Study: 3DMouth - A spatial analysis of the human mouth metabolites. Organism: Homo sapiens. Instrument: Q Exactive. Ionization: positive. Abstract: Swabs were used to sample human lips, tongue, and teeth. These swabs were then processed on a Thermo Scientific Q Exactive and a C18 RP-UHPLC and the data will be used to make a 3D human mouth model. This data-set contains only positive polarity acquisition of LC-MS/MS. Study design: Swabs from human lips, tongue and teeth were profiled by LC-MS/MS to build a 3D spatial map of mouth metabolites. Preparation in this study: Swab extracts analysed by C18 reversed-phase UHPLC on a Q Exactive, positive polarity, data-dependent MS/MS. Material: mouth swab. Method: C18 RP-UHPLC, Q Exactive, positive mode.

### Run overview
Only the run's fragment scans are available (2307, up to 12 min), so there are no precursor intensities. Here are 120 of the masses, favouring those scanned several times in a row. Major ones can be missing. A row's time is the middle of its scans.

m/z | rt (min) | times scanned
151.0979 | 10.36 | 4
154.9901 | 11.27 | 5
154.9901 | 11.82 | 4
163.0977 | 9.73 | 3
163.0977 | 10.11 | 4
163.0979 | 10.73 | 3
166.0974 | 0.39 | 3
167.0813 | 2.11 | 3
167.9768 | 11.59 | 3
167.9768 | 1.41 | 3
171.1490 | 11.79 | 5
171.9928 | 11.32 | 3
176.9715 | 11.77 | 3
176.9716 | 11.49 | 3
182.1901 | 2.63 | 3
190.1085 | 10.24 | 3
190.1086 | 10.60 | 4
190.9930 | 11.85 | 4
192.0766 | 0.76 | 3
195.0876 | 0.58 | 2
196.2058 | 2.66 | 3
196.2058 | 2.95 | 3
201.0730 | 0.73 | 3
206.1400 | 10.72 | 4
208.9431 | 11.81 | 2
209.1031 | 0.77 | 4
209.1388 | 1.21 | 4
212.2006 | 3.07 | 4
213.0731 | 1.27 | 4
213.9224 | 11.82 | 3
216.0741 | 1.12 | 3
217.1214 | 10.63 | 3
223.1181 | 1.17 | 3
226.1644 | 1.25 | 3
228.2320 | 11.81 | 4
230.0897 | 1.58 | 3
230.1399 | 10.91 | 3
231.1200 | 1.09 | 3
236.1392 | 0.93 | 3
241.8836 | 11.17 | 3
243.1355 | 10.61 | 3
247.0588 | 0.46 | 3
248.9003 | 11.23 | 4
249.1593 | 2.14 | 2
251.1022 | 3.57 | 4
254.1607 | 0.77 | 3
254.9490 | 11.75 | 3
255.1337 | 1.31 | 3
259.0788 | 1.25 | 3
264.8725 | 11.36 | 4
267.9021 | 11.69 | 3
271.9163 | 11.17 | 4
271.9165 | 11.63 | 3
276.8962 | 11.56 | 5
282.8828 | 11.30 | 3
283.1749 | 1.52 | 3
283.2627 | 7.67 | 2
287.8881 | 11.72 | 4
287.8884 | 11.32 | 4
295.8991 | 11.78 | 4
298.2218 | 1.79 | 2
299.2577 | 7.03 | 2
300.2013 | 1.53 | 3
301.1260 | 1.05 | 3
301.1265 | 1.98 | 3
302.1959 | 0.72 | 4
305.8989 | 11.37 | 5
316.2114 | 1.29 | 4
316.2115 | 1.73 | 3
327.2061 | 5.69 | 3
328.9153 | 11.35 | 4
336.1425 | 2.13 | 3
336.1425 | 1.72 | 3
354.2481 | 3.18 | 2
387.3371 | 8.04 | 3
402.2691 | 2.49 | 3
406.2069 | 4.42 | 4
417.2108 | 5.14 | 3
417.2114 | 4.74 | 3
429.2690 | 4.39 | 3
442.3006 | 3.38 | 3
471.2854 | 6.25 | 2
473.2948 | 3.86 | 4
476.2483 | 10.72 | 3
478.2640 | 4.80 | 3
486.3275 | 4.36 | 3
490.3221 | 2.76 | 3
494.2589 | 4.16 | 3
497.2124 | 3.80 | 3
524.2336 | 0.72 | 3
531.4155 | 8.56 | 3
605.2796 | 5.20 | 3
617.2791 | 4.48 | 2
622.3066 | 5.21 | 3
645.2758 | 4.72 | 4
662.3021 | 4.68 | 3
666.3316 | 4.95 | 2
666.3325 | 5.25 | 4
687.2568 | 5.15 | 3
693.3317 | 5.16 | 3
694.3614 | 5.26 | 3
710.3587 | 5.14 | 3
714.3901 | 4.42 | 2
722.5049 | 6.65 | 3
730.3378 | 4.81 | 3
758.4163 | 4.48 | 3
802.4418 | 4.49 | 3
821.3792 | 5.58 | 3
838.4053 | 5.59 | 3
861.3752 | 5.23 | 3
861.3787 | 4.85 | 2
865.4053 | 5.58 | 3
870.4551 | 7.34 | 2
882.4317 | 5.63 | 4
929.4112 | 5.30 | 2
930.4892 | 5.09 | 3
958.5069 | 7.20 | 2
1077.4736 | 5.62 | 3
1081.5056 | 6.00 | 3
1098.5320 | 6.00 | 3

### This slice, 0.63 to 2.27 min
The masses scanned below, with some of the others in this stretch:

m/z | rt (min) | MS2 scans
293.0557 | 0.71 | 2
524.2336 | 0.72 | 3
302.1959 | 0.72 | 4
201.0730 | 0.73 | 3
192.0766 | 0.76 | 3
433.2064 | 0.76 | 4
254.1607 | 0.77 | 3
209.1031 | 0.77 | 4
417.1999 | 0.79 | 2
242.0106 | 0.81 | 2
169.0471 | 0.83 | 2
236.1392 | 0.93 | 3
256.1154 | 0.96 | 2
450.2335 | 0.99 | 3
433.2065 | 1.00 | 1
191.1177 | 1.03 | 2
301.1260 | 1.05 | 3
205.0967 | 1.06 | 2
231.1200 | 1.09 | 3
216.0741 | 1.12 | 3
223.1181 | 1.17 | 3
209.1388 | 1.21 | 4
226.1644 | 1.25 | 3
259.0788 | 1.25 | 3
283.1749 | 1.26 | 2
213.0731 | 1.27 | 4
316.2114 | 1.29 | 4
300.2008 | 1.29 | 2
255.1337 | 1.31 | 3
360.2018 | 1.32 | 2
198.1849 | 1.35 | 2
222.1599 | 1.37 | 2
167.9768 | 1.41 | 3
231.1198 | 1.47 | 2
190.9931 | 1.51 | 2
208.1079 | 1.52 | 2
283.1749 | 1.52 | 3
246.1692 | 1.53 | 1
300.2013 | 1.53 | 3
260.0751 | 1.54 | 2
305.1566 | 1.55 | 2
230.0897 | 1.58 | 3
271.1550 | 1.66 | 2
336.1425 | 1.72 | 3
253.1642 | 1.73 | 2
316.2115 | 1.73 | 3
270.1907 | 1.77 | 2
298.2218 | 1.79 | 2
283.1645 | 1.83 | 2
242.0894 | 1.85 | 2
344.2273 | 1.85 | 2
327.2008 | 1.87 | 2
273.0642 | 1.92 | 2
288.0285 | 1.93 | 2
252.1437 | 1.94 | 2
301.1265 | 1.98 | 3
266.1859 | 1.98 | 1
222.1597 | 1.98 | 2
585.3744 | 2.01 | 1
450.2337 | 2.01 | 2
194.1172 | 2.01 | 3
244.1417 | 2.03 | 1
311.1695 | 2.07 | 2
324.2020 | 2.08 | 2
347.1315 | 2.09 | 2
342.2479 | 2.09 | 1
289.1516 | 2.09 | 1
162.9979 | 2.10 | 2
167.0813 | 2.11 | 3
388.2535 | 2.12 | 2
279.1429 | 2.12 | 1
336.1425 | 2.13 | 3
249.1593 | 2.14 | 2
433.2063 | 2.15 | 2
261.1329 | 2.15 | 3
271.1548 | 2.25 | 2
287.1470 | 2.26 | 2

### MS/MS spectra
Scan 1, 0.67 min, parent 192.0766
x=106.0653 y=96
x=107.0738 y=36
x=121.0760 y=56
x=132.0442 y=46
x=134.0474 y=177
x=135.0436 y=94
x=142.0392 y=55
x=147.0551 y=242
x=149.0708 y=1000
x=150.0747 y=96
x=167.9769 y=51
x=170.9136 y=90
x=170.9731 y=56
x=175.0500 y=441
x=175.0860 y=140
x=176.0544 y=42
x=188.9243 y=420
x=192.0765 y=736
C9H10N3O2+; most likely C9H9N3O2 as [M+H]+. No structure assigned. Estimated probability 0.91.
Fragment ions:
m/z 106.0653 C7H8N+ loss of C2H2N2O2
m/z 121.0760 C7H9N2+ loss of C2HNO2
m/z 132.0442 C8H6NO+ loss of CH4N2O
m/z 134.0474 C7H6N2O+•
m/z 135.0436 C8H7O2+ loss of CH3N3
m/z 147.0551 C8H7N2O+ loss of CH3NO
m/z 149.0708 C8H9N2O+ loss of HNCO
m/z 175.0500 C9H7N2O2+ loss of NH3
m/z 192.0765 C9H10N3O2+ (precursor)

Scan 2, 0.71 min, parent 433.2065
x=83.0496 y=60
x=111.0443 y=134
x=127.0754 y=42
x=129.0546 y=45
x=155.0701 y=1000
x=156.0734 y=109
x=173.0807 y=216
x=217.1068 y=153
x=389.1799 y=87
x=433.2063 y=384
Composition C20H33O10+; not identified further. Estimated probability 0.94. Class: Carboxylic acids and derivatives.
Fragment ions:
m/z 83.0496 C5H7O+
m/z 111.0443 C6H7O2+
m/z 127.0754 C7H11O2+
m/z 129.0546 C6H9O3+
m/z 173.0807 C8H13O4+
m/z 217.1068 C10H17O5+
m/z 389.1799 C18H29O9+ loss of C2H4O
m/z 433.2063 C20H33O10+ (precursor)

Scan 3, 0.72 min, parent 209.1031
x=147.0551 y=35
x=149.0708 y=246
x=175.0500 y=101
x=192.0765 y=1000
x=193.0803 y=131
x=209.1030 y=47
Elutes with scan 1, and the two masses fit one molecule, C9H9N3O2, as [M+H]+ there and [M+NH4]+ here. That would make the ion C9H13N4O2+.
Fragment ions:
m/z 149.0708 C8H9N2O+ loss of CH4N2O
m/z 192.0765 C9H10N3O2+ loss of NH3
m/z 209.1030 C9H13N4O2+ (precursor)

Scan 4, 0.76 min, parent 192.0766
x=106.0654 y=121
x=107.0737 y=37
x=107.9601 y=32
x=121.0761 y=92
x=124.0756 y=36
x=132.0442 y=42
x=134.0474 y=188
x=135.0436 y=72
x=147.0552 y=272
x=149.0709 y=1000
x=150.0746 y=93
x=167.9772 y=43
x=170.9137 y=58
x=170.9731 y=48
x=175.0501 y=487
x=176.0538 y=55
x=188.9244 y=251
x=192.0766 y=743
Composition C9H10N3O2+; not identified further. Estimated probability 1.00.
Fragment ions:
m/z 106.0654 C7H8N+ loss of C2H2N2O2
m/z 121.0761 C7H9N2+ loss of C2HNO2
m/z 132.0442 C8H6NO+ loss of CH4N2O
m/z 134.0474 C7H6N2O+•
m/z 135.0436 C8H7O2+ loss of CH3N3
m/z 147.0552 C8H7N2O+ loss of CH3NO
m/z 149.0709 C8H9N2O+ loss of HNCO
m/z 175.0501 C9H7N2O2+ loss of NH3
m/z 192.0766 C9H10N3O2+ (precursor)

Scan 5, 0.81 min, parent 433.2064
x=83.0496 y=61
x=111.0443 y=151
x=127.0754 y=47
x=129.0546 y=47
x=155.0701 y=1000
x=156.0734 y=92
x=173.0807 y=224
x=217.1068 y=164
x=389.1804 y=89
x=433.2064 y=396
Composition C20H33O10+; not identified further. Estimated probability 0.94. Class: Carboxylic acids and derivatives.
Fragment ions:
m/z 83.0496 C5H7O+
m/z 111.0443 C6H7O2+
m/z 127.0754 C7H11O2+
m/z 129.0546 C6H9O3+
m/z 173.0807 C8H13O4+
m/z 217.1068 C10H17O5+
m/z 389.1804 C18H29O9+ loss of C2H4O
m/z 433.2064 C20H33O10+ (precursor)

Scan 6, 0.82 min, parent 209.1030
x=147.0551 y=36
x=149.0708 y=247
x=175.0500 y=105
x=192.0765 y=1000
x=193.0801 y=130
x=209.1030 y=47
Elutes with scan 1, and the two masses fit one molecule, C9H9N3O2, as [M+H]+ there and [M+NH4]+ here. The ion is then C9H13N4O2+.
Fragment ions:
m/z 149.0708 C8H9N2O+ loss of CH4N2O
m/z 192.0765 C9H10N3O2+ loss of NH3
m/z 209.1030 C9H13N4O2+ (precursor)

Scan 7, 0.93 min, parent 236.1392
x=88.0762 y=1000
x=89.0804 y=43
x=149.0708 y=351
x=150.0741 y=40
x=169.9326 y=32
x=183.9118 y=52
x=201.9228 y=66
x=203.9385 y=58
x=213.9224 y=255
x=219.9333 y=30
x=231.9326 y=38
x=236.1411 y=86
C12H18N3O2+; most likely C12H17N3O2 as [M+H]+. No structure assigned. Estimated probability 0.96.
Candidates for C12H17N3O2 [M+H]+, with the chance of each:
N-(3-amino-4-methylphenyl)morpholine-4-carboxamide, Cc1ccc(NC(=O)N2CCOCC2)cc1N 0.23
N-(5-amino-2-methylphenyl)morpholine-4-carboxamide, Cc1ccc(N)cc1NC(=O)N1CCOCC1 0.05
something else 0.72
Fragment ions:
m/z 88.0762 C4H10NO+
m/z 149.0708 C8H9N2O+ loss of C4H9NO
m/z 236.1411 C12H18N3O2+ (precursor)

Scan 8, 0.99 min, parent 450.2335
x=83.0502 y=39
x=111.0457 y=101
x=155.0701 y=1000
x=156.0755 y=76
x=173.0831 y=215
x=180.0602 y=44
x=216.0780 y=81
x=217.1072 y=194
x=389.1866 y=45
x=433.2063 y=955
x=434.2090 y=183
Composition C20H36NO10+; not identified further. Estimated probability 0.99. Class: Carboxylic acids and derivatives.
Fragment ions:
m/z 173.0831 C11H11NO+•
m/z 217.1072 C10H17O5+
m/z 433.2063 C20H33O10+ loss of NH3

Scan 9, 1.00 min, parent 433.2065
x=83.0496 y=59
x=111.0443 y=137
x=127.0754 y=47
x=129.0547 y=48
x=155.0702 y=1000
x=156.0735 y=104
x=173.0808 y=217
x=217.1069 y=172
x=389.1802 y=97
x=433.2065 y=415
Composition C20H33O10+; not identified further. Estimated probability 0.94. Class: Carboxylic acids and derivatives.
Fragment ions:
m/z 83.0496 C5H7O+
m/z 111.0443 C6H7O2+
m/z 127.0754 C7H11O2+
m/z 129.0547 C6H9O3+
m/z 173.0808 C8H13O4+
m/z 217.1069 C10H17O5+
m/z 389.1802 C18H29O9+ loss of C2H4O
m/z 433.2065 C20H33O10+ (precursor)

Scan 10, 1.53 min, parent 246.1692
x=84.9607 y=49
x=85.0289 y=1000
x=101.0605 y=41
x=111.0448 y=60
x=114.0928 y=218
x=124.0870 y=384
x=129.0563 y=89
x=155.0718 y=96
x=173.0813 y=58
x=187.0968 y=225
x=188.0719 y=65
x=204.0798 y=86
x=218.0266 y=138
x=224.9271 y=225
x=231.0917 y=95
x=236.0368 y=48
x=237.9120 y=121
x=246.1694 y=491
Composition C12H24NO4+; not identified further. Estimated probability 0.98.
Fragment ions:
m/z 85.0289 C4H5O2+
m/z 101.0605 C5H9O2+
m/z 111.0448 C6H7O2+
m/z 173.0813 C8H13O4+ loss of C4H11N
m/z 187.0968 C9H15O4+ loss of C3H9N
m/z 246.1694 C12H24NO4+ (precursor)

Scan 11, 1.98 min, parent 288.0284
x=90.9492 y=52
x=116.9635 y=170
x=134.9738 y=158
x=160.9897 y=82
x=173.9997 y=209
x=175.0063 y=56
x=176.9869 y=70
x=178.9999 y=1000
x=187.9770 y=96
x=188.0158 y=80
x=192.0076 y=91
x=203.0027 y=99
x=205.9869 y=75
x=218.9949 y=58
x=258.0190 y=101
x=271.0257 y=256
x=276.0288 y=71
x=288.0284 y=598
Probably not a sample metabolite as such: iron adduct ion, FeC10H16O6+. Estimated probability 0.79.

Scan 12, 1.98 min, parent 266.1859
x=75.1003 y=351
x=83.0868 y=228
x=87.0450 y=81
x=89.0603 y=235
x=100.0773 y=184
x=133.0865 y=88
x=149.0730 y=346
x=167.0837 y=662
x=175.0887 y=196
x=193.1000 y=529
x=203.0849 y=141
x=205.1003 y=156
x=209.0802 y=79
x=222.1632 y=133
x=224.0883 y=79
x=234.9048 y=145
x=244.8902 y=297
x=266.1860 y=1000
Composition C14H24N3O2+; not identified further. This scan alone may not settle the call. Some main peaks are unassigned, so the spectrum may be mixed.

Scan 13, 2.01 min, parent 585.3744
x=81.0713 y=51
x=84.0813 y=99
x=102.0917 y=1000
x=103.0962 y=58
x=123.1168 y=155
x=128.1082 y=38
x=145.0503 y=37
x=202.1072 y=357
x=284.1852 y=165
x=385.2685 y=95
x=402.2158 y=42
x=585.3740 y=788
Ion formula probably C30H53N2O9+. Estimated probability 0.69.
Candidates for C30H52N2O9 [M+H]+, with the chance of each:
CC1(C)CC(OC(=O)CCC(=O)OC2CC(C)(C)N(CCOC(=O)CCC(=O)O)C(C)(C)C2)CC(C)(C)N1CCO (in silico) 0.10
something else 0.90
Fragment ions:
m/z 84.0813 C5H10N+
m/z 102.0917 C5H12NO+
m/z 123.1168 C9H15+
m/z 202.1072 C9H16NO4+
m/z 284.1852 C15H26NO4+
m/z 385.2685 C20H37N2O5+
m/z 585.3740 C30H53N2O9+ (precursor)

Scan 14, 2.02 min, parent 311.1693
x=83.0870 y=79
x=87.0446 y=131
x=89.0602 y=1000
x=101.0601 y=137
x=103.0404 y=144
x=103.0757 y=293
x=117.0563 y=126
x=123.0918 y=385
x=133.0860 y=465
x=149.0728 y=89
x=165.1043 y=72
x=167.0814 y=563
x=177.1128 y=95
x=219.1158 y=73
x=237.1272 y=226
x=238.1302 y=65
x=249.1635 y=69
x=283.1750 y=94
Ion formula probably C13H27O8+. Estimated probability 0.69.
Fragment ions:
m/z 87.0446 C4H7O2+
m/z 89.0602 C4H9O2+
m/z 101.0601 C5H9O2+
m/z 103.0757 C5H11O2+
m/z 177.1128 C8H17O4+
m/z 283.1750 C12H27O7+ loss of CO

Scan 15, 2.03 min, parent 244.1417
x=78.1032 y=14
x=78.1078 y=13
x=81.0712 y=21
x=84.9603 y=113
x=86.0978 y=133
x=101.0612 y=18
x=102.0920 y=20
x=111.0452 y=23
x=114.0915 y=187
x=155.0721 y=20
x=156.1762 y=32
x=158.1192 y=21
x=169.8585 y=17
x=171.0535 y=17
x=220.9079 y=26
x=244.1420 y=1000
Composition C12H19N3NaO+; not identified further. Another ion of the same compound would help confirm this.

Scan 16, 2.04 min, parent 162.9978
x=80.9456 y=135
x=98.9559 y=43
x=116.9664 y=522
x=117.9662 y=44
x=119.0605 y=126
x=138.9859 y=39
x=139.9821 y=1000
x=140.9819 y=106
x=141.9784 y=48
Reads as inorganic or metal-containing ion. Estimated probability 0.80.

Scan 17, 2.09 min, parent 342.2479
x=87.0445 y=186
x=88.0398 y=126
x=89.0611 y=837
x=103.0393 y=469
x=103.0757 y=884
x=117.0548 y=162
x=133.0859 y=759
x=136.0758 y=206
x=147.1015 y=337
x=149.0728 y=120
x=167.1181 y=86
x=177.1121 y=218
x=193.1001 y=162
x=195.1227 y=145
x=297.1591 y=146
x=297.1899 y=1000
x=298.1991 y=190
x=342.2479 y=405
Ion formula probably C15H36NO7+. This scan alone may not settle the call. Estimated probability 0.80.
Fragment ions:
m/z 87.0445 C4H7O2+
m/z 103.0393 C4H7O3+
m/z 103.0757 C5H11O2+
m/z 117.0548 C5H9O3+
m/z 147.1015 C7H15O3+
m/z 177.1121 C8H17O4+
m/z 195.1227 C8H19O5+
m/z 297.1899 C13H29O7+ loss of C2H7N
m/z 342.2479 C15H36NO7+ (precursor)

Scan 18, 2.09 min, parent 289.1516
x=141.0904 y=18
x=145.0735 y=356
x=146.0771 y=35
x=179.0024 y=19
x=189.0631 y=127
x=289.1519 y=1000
Ion formula probably C14H22N2NaO3+. Estimated probability 0.69.
Fragment ions:
m/z 141.0904 C8H13O2+
m/z 145.0735 C7H10N2Na+
m/z 189.0631 C8H10N2NaO2+
m/z 289.1519 C14H22N2NaO3+ (precursor)

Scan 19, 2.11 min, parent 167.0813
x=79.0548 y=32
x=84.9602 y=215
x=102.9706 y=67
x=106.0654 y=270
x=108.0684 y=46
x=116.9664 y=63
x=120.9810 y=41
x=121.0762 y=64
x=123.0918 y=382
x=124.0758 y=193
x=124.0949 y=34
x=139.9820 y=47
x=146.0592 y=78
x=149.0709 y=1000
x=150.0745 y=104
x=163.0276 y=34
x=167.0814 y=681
C8H11N2O2+; most likely C8H10N2O2 as [M+H]+. No structure assigned. Estimated probability 0.98.
Fragment ions:
m/z 106.0654 C7H8N+ loss of CH3NO2
m/z 121.0762 C7H9N2+ loss of CH2O2
m/z 123.0918 C7H11N2+ loss of CO2
m/z 124.0758 C7H10NO+ loss of HNCO
m/z 149.0709 C8H9N2O+ loss of H2O
m/z 167.0814 C8H11N2O2+ (precursor)

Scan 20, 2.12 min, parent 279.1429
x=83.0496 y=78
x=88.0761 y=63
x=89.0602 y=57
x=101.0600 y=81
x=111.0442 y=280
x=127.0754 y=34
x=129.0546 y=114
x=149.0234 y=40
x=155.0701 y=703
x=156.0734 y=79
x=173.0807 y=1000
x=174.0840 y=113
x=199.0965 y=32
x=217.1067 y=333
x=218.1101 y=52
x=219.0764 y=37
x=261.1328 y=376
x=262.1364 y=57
Tentatively O=C(CCCCC(=O)OCCOCCO)OCCO or a related isomer (C12H22O7, [M+H]+). Estimated probability 0.52. Class: Fatty Acyls.
Candidates for C12H22O7 [M+H]+, with the chance of each:
O=C(CCCCC(=O)OCCOCCO)OCCO 0.27
6-[2-[2-(2-hydroxyethoxy)ethoxy]ethoxy]-6-oxohexanoic acid, O=C(O)CCCCC(=O)OCCOCCOCCO 0.03
something else 0.70
Fragment ions:
m/z 83.0496 C5H7O+
m/z 89.0602 C4H9O2+
m/z 101.0600 C5H9O2+
m/z 111.0442 C6H7O2+
m/z 129.0546 C6H9O3+
m/z 173.0807 C8H13O4+
m/z 217.1067 C10H17O5+ loss of C2H6O2
m/z 261.1328 C12H21O6+ loss of H2O

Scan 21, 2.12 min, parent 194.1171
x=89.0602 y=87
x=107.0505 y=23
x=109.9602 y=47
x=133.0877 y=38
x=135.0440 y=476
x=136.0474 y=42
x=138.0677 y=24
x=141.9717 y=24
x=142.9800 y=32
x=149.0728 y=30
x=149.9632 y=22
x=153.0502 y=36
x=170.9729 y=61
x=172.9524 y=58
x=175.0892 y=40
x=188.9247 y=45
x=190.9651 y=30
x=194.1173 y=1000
Composition C11H16NO2+; not identified further. This scan alone may not settle the call. Estimated probability 0.97.
Fragment ions:
m/z 135.0440 C8H7O2+ loss of C3H9N
m/z 194.1173 C11H16NO2+ (precursor)

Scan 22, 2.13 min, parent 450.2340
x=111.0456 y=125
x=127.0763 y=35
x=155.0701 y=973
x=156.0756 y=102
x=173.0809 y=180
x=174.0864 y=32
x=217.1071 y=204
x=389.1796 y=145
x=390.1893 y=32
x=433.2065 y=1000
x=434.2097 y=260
Likely 1,4,7,14,17,20-hexaoxacyclohexacosane-8,13,21,26-tetrone, O=C1CCCCC(=O)OCCOCCOC(=O)CCCCC(=O)OCCOCCO1 (C20H32O10, [M+NH4]+). Estimated probability 0.74. Class: Carboxylic acids and derivatives.
Candidates for C20H32O10 [M+NH4]+, with the chance of each:
1,4,7,14,17,20-hexaoxacyclohexacosane-8,13,21,26-tetrone, O=C1CCCCC(=O)OCCOCCOC(=O)CCCCC(=O)OCCOCCO1 0.74
something else 0.26
Fragment ions:
m/z 173.0809 C8H13O4+
m/z 217.1071 C10H17O5+
m/z 389.1796 C18H29O9+ loss of C2H7NO
m/z 433.2065 C20H33O10+ loss of NH3

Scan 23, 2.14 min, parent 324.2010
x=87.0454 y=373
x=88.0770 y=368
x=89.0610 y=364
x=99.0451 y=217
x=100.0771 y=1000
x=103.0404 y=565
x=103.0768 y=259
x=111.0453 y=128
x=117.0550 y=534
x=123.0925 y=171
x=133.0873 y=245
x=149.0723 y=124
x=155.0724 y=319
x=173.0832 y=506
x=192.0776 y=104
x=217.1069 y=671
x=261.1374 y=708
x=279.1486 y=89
Composition C14H30NO7+; not identified further. This scan alone may not settle the call.

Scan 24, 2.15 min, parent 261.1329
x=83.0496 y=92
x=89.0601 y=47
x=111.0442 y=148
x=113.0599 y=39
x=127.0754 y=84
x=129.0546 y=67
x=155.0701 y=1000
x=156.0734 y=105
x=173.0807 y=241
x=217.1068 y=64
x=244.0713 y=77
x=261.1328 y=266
Ion formula probably C12H21O6+. Estimated probability 0.60.
Candidates for C12H20O6 [M+H]+, with the chance of each:
1,4,7,10-tetraoxacyclohexadecane-11,16-dione, O=C1CCCCC(=O)OCCOCCOCCO1 0.48
something else 0.52
Fragment ions:
m/z 83.0496 C5H7O+
m/z 89.0601 C4H9O2+
m/z 111.0442 C6H7O2+
m/z 127.0754 C7H11O2+
m/z 129.0546 C6H9O3+
m/z 173.0807 C8H13O4+ loss of C4H8O2
m/z 217.1068 C10H17O5+ loss of C2H4O
m/z 261.1328 C12H21O6+ (precursor)

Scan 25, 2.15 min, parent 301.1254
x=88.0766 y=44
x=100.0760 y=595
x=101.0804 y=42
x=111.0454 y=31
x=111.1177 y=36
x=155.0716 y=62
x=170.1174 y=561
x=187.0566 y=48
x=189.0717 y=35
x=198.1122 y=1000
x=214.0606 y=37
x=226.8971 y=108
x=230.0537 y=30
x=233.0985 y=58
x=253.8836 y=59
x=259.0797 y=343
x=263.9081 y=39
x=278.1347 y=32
Composition C12H22NaO7+; not identified further. Another ion of the same compound would help confirm this. Some main peaks are unassigned, so the spectrum may be mixed.

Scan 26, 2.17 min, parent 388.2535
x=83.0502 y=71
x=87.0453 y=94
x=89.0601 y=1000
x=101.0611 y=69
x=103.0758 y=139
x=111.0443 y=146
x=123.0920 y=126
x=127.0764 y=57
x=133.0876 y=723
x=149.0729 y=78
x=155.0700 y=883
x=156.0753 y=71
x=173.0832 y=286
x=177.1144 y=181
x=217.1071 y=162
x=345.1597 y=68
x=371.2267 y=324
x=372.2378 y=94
Composition C16H38NO9+; not identified further. Estimated probability 0.99. Class: Organooxygen compounds.
Fragment ions:
m/z 83.0502 C5H7O+
m/z 89.0601 C4H9O2+
m/z 103.0758 C5H11O2+
m/z 111.0443 C6H7O2+
m/z 127.0764 C7H11O2+
m/z 173.0832 C11H11NO+•
m/z 177.1144 C11H15NO+•
m/z 371.2267 C16H35O9+ loss of NH3

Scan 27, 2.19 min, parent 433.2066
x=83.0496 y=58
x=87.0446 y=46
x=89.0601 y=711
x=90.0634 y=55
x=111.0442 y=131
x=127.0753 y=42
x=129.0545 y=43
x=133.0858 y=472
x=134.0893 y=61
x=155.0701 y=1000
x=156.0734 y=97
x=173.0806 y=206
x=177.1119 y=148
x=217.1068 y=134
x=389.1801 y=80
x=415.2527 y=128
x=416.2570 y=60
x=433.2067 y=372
Tentatively 1,4,7,14,17,20-hexaoxacyclohexacosane-8,13,21,26-tetrone, O=C1CCCCC(=O)OCCOCCOC(=O)CCCCC(=O)OCCOCCO1 or a related isomer (C20H32O10, [M+H]+). Estimated probability 0.50.
Candidates for C20H32O10 [M+H]+, with the chance of each:
1,4,7,14,17,20-hexaoxacyclohexacosane-8,13,21,26-tetrone, O=C1CCCCC(=O)OCCOCCOC(=O)CCCCC(=O)OCCOCCO1 0.33
something else 0.67
Fragment ions:
m/z 83.0496 C5H7O+
m/z 87.0446 C4H7O2+
m/z 89.0601 C4H9O2+
m/z 111.0442 C6H7O2+
m/z 127.0753 C7H11O2+
m/z 129.0545 C6H9O3+
m/z 173.0806 C8H13O4+
m/z 177.1119 C8H17O4+
m/z 217.1068 C10H17O5+
m/z 389.1801 C18H29O9+ loss of C2H4O
m/z 433.2067 C20H33O10+ (precursor)

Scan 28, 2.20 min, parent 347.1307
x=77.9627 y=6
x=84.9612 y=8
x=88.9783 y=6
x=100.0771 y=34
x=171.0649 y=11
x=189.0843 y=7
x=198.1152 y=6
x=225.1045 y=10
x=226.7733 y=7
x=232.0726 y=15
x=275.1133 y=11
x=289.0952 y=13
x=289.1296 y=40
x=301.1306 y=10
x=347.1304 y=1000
Ion formula probably C13H24NaO9+. Another ion of the same compound would help confirm this.

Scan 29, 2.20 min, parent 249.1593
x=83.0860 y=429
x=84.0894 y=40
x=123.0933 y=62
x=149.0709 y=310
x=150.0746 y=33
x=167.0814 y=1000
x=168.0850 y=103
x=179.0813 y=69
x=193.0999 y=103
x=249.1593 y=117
C14H21N2O2+; most likely C14H20N2O2 as [M+H]+. No structure assigned. Estimated probability 0.93. Class: Benzene and substituted derivatives.
Fragment ions:
m/z 83.0860 C6H11+
m/z 149.0709 C8H9N2O+
m/z 167.0814 C8H11N2O2+ loss of C6H10
m/z 179.0813 C9H11N2O2+ loss of C5H10
m/z 249.1593 C14H21N2O2+ (precursor)

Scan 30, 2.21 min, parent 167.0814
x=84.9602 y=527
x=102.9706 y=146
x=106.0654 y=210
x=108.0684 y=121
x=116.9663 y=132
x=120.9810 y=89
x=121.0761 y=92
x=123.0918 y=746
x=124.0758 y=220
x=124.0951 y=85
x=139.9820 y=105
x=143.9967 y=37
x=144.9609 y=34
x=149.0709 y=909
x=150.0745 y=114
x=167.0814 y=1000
C8H11N2O2+; most likely C8H10N2O2 as [M+H]+. No structure assigned. Estimated probability 0.97.
Fragment ions:
m/z 106.0654 C7H8N+ loss of CH3NO2
m/z 108.0684 C6H8N2+•
m/z 121.0761 C7H9N2+ loss of CH2O2
m/z 123.0918 C7H11N2+ loss of CO2
m/z 124.0758 C7H10NO+ loss of HNCO
m/z 149.0709 C8H9N2O+ loss of H2O
m/z 167.0814 C8H11N2O2+ (precursor)

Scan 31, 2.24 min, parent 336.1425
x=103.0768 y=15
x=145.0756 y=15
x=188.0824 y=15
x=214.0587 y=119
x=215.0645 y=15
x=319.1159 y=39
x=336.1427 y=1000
Ion formula probably C16H19N5NaO2+. Another ion of the same compound would help confirm this. Estimated probability 0.73.
Fragment ions:
m/z 145.0756 C9H9N2+
m/z 188.0824 C10H10N3O+
m/z 214.0587 C9H9N3NaO2+
m/z 319.1159 C16H16N4NaO2+ loss of NH3
m/z 336.1427 C16H19N5NaO2+ (precursor)

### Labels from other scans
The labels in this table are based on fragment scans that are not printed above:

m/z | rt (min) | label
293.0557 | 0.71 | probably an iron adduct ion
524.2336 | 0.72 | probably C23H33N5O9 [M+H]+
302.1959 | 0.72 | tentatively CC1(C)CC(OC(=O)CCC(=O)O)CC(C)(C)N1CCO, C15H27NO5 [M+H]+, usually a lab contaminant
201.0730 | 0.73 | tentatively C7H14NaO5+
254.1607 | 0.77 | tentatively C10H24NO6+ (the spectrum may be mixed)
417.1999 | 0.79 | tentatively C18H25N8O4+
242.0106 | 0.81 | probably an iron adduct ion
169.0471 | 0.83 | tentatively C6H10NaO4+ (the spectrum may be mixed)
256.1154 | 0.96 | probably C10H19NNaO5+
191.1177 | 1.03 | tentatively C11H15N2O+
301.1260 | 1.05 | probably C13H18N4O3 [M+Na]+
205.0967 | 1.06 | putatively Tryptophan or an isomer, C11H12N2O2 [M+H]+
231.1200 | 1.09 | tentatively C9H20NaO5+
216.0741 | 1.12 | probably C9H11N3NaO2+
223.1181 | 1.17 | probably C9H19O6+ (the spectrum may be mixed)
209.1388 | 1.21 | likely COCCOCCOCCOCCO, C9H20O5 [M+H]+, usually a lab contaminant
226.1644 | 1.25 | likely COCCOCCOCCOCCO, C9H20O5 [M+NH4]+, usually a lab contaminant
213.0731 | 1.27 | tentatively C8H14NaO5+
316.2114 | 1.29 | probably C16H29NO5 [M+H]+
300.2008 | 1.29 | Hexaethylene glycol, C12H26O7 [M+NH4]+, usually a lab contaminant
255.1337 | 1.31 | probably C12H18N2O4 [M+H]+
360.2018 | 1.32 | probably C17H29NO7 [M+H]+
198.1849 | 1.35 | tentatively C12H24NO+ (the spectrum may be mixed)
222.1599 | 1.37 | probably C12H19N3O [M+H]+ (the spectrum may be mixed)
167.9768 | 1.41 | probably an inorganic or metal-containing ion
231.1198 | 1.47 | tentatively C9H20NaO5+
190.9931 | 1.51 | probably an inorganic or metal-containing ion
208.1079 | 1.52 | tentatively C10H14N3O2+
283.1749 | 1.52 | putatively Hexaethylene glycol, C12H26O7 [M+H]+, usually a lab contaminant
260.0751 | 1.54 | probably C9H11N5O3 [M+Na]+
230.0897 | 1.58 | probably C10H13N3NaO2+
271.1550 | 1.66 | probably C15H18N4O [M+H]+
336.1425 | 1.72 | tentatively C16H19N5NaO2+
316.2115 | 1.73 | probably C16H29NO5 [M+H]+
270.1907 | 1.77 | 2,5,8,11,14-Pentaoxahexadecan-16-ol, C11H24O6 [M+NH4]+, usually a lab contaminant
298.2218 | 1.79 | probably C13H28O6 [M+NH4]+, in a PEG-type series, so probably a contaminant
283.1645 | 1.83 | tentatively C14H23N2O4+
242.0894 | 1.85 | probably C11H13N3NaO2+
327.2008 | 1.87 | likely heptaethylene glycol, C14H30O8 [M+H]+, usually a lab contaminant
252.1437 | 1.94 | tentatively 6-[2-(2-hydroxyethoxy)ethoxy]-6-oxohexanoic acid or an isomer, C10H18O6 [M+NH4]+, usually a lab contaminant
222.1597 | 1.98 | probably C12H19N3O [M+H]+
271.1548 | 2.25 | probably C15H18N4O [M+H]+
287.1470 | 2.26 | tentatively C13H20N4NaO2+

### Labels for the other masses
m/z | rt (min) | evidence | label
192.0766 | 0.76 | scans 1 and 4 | probably C9H9N3O2 [M+H]+
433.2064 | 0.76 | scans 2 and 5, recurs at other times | C20H33O10+ (perhaps background, or a peak's tail)
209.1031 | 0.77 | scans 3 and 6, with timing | probably [M+NH4]+ of the molecule that gives 192.0766 (C9H9N3O2)
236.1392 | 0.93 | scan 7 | probably C12H17N3O2 [M+H]+
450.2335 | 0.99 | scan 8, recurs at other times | C20H36NO10+ (perhaps background, or a peak's tail)
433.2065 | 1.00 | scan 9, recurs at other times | C20H33O10+ (perhaps background, or a peak's tail)
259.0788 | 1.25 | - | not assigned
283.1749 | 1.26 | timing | probably [M+H]+ of the molecule that gives 300.2008 (Hexaethylene glycol), usually a lab contaminant
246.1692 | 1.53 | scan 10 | C12H24NO4+
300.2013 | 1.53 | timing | probably [M+NH4]+ of the molecule that gives 283.1749 (putatively Hexaethylene glycol), usually a lab contaminant
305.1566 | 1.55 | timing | probably [M+Na]+ of the molecule that gives 283.1749 (putatively Hexaethylene glycol), usually a lab contaminant
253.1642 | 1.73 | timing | probably [M+H]+ of the molecule that gives 270.1907 (2,5,8,11,14-Pentaoxahexadecan-16-ol), usually a lab contaminant
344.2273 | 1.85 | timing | probably [M+NH4]+ of the molecule that gives 327.2008 (likely heptaethylene glycol), usually a lab contaminant
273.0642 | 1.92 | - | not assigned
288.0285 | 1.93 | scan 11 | probably an iron adduct ion
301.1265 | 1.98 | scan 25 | probably C12H22NaO7+ (the spectrum may be mixed)
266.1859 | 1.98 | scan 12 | probably C14H24N3O2+ (the spectrum may be mixed)
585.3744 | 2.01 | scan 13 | tentatively C30H53N2O9+
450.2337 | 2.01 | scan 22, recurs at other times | likely 1,4,7,14,17,20-hexaoxacyclohexacosane-8,13,21,26-tetrone, C20H32O10 [M+NH4]+, usually a lab contaminant (perhaps background, or a peak's tail)
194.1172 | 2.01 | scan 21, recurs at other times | probably C11H16NO2+ (perhaps background, or a peak's tail)
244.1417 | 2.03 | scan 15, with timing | probably [M+Na]+ of the molecule that gives 222.1597 (C12H19N3O)
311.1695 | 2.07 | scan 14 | tentatively C13H27O8+
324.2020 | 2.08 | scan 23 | probably C14H30NO7+
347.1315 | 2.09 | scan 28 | tentatively C13H24NaO9+
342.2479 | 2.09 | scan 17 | tentatively C15H36NO7+, in a PEG-type series, so probably a contaminant
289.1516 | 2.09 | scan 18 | tentatively C14H22N2NaO3+
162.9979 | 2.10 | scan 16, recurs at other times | probably an inorganic or metal-containing ion (perhaps background, or a peak's tail)
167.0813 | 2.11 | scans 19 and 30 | probably C8H10N2O2 [M+H]+
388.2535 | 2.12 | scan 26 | C16H38NO9+
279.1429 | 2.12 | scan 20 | tentatively O=C(CCCCC(=O)OCCOCCO)OCCO or an isomer, C12H22O7 [M+H]+, usually a lab contaminant
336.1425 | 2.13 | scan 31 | tentatively C16H19N5NaO2+
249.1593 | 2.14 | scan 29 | probably C14H20N2O2 [M+H]+
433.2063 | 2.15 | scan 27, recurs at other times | tentatively 1,4,7,14,17,20-hexaoxacyclohexacosane-8,13,21,26-tetrone or an isomer, C20H32O10 [M+H]+, usually a lab contaminant (perhaps background, or a peak's tail)
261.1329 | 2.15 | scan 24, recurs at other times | tentatively C12H21O6+ (perhaps background, or a peak's tail)

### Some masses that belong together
- At 0.76 min, 2 masses probably come from one molecule, C9H9N3O2: 192.0766 [M+H]+ and 209.1031 [M+NH4]+.
- At 1.29 min, 2 masses probably come from one molecule, Hexaethylene glycol (C12H26O7), usually a lab contaminant: 300.2008 [M+NH4]+ and 283.1749 [M+H]+.
- At 1.52 min, 3 masses probably come from one molecule, putatively Hexaethylene glycol (C12H26O7), usually a lab contaminant: 283.1749 [M+H]+, 305.1566 [M+Na]+ and 300.2013 [M+NH4]+.
- At 1.77 min, 2 masses probably come from one molecule, 2,5,8,11,14-Pentaoxahexadecan-16-ol (C11H24O6), usually a lab contaminant: 270.1907 [M+NH4]+ and 253.1642 [M+H]+.
- At 1.87 min, 2 masses probably come from one molecule, likely heptaethylene glycol (C14H30O8), usually a lab contaminant: 327.2008 [M+H]+ and 344.2273 [M+NH4]+.
- At 1.98 min, 2 masses probably come from one molecule, C12H19N3O: 222.1597 [M+H]+ and 244.1417 [M+Na]+.